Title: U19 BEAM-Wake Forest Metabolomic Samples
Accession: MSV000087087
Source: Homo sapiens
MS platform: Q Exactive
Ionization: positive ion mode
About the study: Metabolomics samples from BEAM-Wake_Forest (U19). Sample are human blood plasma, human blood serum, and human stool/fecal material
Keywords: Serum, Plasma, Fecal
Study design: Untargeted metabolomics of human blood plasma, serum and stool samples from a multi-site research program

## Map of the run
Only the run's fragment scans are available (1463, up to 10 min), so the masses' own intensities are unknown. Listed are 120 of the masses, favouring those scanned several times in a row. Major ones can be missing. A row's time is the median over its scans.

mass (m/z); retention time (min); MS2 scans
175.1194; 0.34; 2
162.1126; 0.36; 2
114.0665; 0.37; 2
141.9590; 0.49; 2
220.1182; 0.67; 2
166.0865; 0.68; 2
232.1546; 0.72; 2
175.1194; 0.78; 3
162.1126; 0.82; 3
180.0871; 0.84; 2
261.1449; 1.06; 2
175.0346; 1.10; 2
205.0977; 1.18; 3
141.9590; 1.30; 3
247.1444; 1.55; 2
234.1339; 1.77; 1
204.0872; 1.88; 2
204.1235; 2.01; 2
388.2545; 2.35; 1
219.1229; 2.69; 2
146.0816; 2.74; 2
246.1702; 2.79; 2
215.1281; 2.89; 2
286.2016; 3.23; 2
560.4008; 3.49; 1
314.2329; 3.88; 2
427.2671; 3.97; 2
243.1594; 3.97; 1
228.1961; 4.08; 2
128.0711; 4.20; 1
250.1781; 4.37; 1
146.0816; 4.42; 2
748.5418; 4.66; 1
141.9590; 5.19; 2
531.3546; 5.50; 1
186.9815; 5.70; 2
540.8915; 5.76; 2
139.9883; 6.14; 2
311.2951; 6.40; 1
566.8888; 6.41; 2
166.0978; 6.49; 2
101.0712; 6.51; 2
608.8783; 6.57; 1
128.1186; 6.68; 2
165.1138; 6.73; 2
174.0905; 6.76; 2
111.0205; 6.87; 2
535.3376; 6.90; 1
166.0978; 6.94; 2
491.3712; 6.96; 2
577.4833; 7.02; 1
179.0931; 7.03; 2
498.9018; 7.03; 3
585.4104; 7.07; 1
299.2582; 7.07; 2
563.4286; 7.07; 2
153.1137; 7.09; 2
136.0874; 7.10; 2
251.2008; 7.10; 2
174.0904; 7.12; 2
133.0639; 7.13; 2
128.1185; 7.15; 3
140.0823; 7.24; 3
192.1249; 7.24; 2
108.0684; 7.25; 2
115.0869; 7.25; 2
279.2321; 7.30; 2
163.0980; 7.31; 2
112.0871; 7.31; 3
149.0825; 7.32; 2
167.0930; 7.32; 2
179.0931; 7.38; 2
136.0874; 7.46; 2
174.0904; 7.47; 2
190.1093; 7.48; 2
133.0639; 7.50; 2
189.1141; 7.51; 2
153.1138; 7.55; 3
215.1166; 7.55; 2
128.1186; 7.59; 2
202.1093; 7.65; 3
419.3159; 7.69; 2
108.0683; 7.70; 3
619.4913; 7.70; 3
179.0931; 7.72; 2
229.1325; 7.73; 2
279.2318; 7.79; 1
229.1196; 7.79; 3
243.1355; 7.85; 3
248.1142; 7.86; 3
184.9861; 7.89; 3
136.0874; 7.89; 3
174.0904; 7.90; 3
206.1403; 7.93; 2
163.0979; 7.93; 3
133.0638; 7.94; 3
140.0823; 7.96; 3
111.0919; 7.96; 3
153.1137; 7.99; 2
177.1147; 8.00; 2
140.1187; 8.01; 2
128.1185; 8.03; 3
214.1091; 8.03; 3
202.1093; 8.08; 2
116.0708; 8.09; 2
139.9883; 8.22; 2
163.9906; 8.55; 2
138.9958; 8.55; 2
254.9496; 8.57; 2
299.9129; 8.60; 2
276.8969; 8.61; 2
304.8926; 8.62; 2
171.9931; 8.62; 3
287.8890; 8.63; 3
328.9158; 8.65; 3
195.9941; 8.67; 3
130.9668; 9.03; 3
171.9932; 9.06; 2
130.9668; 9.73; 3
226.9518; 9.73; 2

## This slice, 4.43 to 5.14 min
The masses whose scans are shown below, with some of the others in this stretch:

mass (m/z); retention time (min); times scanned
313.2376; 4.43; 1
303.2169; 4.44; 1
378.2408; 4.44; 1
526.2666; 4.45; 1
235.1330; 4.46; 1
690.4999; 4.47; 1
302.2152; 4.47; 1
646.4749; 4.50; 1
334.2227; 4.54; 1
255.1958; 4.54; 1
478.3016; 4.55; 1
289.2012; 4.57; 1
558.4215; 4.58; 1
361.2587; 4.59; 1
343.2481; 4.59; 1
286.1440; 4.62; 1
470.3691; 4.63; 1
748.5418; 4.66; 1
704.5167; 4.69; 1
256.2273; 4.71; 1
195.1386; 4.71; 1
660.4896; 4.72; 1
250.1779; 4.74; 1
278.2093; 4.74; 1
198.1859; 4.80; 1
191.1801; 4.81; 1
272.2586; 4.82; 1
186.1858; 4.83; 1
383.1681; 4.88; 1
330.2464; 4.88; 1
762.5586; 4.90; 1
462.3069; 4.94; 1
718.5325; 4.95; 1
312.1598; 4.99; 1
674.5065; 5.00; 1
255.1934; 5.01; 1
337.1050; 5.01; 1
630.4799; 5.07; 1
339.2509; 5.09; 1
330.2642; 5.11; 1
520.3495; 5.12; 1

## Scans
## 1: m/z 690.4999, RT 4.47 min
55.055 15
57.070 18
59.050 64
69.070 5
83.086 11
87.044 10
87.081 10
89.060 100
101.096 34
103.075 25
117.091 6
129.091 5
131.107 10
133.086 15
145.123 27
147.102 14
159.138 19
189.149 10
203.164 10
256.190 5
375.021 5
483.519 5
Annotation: Ion C33H72NO13+, likely [M+NH4]+ of C33H68O13; structure open. Class: Organooxygen compounds.

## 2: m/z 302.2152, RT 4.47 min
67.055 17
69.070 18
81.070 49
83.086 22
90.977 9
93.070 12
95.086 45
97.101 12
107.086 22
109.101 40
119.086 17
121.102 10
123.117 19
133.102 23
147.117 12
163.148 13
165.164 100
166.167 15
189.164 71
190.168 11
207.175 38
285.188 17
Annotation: Tentative composition C16H32NO2S+.

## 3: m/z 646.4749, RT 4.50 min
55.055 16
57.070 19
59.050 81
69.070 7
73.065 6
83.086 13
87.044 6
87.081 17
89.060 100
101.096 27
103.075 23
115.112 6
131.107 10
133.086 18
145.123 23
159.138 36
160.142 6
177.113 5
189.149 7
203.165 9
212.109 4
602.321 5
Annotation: Assigned product ions: 89.060 C4H9O2+, 59.050 C3H7O+. Ion C31H68NO12+, likely [M+NH4]+ of C31H64O12; structure open. Class: Organooxygen compounds.

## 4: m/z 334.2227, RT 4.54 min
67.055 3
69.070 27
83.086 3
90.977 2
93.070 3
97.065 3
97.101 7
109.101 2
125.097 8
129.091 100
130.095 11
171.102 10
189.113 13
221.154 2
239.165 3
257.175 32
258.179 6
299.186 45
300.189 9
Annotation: Ion C16H32NO6+, likely [M+NH4]+ of C16H28O6; structure open. Class: Fatty Acyls.
Ranked candidates for C16H28O6 [M+NH4]+: CC(=O)OCC(C)(C)COC(=O)CCCCCCCC(=O)O (in silico): 0.20; not listed: 0.80

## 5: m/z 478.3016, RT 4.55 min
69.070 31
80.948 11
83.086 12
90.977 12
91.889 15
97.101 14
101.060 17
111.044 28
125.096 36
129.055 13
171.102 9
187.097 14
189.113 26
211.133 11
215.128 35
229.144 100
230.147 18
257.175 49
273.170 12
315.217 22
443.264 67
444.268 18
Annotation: Ion C23H44NO9+, likely [M+NH4]+ of C23H40O9; structure open.

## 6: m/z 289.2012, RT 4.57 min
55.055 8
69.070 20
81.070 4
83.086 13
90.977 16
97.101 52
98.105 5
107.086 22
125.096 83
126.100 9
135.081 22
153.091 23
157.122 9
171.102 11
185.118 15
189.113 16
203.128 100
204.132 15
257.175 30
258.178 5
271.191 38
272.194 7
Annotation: Assigned product ions: 271.191 C15H27O4+, 203.128 C10H19O4+, 125.096 C8H13O+, 97.101 C7H13+. Ion C15H29O5+, likely [M+H]+ of C15H28O5; structure open. Class: Fatty Acyls.
Ranked candidates for C15H28O5 [M+H]+: COC(=O)CCCCCCCC(=O)OCC(C)(C)CO (in silico): 0.11; not listed: 0.89

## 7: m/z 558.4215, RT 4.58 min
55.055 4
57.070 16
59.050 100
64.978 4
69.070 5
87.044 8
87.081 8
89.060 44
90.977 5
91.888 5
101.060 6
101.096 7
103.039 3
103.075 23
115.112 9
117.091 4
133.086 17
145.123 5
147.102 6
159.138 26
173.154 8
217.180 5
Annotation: Peaks explained: 89.060 C4H9O2+, 59.050 C3H7O+. Ion C27H60NO10+, likely [M+NH4]+ of C27H56O10; structure open.

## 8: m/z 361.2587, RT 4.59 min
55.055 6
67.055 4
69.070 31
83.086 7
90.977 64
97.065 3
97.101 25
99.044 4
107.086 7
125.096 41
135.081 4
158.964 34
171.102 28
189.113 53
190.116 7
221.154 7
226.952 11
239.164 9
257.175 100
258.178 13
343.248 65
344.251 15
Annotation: Peaks explained: 343.248 C19H35O5+, 257.175 C14H25O4+, 189.113 C9H17O4+, 125.096 C8H13O+. Ion C19H37O6+, likely [M+H]+ of C19H36O6; structure open. Class: Fatty Acyls.
Ranked candidates for C19H36O6 [M+H]+: CC(C)(CO)COC(=O)CCCCCCCC(=O)OCC(C)(C)CO (in silico): 0.07; bis(5-hydroxypentyl) nonanedioate, O=C(CCCCCCCC(=O)OCCCCCO)OCCCCCO: 0.06; not listed: 0.87

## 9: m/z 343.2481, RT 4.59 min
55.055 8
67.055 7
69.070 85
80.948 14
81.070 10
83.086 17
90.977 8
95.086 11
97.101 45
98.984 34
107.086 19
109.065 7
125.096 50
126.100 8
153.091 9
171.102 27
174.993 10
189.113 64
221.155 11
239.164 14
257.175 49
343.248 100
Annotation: Comes out with scan 8, and the two masses fit one molecule, C19H36O6, as [M+H]+ there and [M+H-H2O]+ here. So this ion is probably C19H35O5+.

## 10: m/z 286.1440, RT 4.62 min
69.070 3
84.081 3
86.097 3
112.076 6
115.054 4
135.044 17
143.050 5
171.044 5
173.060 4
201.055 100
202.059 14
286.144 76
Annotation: Losses: C5H11N (piperidine) to 201.055. Piperine, C17H19NO3, [M+H]+, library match (level 2). SMILES O=C(C=CC=Cc1ccc2c(c1)OCO2)N1CCCCC1

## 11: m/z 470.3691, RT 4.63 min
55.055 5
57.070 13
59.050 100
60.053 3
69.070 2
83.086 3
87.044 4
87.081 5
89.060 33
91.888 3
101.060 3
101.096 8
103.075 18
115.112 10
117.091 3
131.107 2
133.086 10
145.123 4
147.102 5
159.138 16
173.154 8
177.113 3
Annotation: Ion C23H52NO8+, likely [M+NH4]+ of C23H48O8; structure open. Class: Organooxygen compounds.
Ranked candidates for C23H48O8 [M+NH4]+: CCCCOCCCOCCOCCOCCOCCOCCOCCOCCCC (in silico): 0.08; CCCCCOCCOCCOCCOCCOCCOCCOCCOCCCC: 0.04; not listed: 0.88

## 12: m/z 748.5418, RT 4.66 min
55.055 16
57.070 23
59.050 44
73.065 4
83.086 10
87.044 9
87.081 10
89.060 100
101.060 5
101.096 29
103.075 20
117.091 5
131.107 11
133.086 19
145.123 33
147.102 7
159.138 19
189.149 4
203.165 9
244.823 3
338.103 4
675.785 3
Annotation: Ion C36H78NO14+, likely [M+NH4]+ of C36H74O14; structure open. Class: Organooxygen compounds.

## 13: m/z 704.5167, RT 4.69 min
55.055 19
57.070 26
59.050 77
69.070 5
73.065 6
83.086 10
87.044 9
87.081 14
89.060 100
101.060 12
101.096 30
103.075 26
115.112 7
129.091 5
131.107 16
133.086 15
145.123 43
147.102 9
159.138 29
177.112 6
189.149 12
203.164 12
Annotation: Ion C34H74NO13+, likely [M+NH4]+ of C34H70O13; structure open. Class: Organooxygen compounds.

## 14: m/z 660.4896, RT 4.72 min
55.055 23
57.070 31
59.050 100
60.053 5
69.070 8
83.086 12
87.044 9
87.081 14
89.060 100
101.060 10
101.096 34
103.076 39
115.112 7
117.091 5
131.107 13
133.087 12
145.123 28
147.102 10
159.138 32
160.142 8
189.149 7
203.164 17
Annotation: Ion C32H70NO12+, likely [M+NH4]+ of C32H66O12; structure open. Class: Organooxygen compounds.

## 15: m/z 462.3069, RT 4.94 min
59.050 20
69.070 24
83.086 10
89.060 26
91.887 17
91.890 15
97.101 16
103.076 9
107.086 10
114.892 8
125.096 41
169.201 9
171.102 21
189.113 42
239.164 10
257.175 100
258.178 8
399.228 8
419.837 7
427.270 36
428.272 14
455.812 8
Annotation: Ion C23H44NO8+, likely [M+NH4]+ of C23H40O8; structure open.
Ranked candidates for C23H40O8 [M+NH4]+: CC(C)(COC(=O)CCCCCCCC(=O)O)COC(=O)CCCCCCCC(=O)O (in silico): 0.15; not listed: 0.85

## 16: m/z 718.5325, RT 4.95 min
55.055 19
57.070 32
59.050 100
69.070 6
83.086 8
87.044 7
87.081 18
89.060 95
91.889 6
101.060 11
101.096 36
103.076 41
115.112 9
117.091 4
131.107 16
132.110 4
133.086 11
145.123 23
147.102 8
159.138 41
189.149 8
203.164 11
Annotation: Ion C35H76NO13+, likely [M+NH4]+ of C35H72O13; structure open.

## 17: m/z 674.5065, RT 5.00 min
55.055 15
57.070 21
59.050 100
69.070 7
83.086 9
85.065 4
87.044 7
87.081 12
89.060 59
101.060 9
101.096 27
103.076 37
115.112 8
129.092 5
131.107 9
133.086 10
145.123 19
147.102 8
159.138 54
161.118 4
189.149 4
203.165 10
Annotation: Ion C33H72NO12+, likely [M+NH4]+ of C33H68O12; structure open.

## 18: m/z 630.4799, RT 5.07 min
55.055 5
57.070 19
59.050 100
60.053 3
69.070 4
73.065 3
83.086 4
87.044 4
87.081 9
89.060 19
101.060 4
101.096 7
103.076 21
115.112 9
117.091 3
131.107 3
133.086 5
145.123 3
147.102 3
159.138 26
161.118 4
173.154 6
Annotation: Ion C31H68NO11+, likely [M+NH4]+ of C31H64O11; structure open. Class: Organooxygen compounds.

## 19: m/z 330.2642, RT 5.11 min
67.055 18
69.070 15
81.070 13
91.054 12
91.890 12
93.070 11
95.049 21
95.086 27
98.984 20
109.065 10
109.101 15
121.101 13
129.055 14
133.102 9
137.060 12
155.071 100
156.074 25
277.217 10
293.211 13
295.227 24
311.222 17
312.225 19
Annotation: Ion C18H36NO4+, likely [M+NH4]+ of C18H32O4; structure open.

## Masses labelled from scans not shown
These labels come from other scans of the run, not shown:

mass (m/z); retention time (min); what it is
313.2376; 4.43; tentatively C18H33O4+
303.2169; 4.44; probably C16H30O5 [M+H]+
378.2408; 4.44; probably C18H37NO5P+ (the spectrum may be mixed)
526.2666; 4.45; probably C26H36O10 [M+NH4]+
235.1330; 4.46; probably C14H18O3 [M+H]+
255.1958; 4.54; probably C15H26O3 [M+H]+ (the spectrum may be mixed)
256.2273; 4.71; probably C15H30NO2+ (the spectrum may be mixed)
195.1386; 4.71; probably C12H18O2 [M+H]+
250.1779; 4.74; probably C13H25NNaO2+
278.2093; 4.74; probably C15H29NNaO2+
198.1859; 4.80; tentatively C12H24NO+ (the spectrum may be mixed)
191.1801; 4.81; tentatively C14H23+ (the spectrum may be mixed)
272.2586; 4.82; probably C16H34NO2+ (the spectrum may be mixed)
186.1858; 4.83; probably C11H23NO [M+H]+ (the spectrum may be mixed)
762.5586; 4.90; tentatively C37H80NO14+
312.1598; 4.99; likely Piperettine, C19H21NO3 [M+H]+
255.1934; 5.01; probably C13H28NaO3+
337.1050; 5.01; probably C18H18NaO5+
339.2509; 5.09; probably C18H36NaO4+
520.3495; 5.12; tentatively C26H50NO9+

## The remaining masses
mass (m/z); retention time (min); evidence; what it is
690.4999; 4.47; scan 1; probably C33H68O13 [M+NH4]+
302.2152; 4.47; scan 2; tentatively C16H32NO2S+
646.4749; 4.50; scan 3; probably C31H64O12 [M+NH4]+
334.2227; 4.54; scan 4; probably C16H28O6 [M+NH4]+
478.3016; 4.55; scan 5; probably C23H40O9 [M+NH4]+
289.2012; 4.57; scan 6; probably C15H28O5 [M+H]+
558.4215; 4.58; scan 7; probably C27H56O10 [M+NH4]+
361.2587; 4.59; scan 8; probably C19H36O6 [M+H]+
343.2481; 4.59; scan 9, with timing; probably [M+H-H2O]+ of the molecule that gives 361.2587 (C19H36O6)
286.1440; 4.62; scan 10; putatively Piperine, C17H19NO3 [M+H]+
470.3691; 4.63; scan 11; probably C23H48O8 [M+NH4]+
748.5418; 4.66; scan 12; probably C36H74O14 [M+NH4]+
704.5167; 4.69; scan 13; probably C34H70O13 [M+NH4]+
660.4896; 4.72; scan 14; probably C32H66O12 [M+NH4]+
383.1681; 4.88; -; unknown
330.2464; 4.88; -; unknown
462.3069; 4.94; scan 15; probably C23H40O8 [M+NH4]+
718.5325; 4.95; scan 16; probably C35H72O13 [M+NH4]+
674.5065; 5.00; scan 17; probably C33H68O12 [M+NH4]+
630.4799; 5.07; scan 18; probably C31H64O11 [M+NH4]+
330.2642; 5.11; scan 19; probably C18H32O4 [M+NH4]+

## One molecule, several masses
- At 4.59 min, 2 masses probably come from one molecule, C19H36O6: 361.2587 [M+H]+ and 343.2481 [M+H-H2O]+.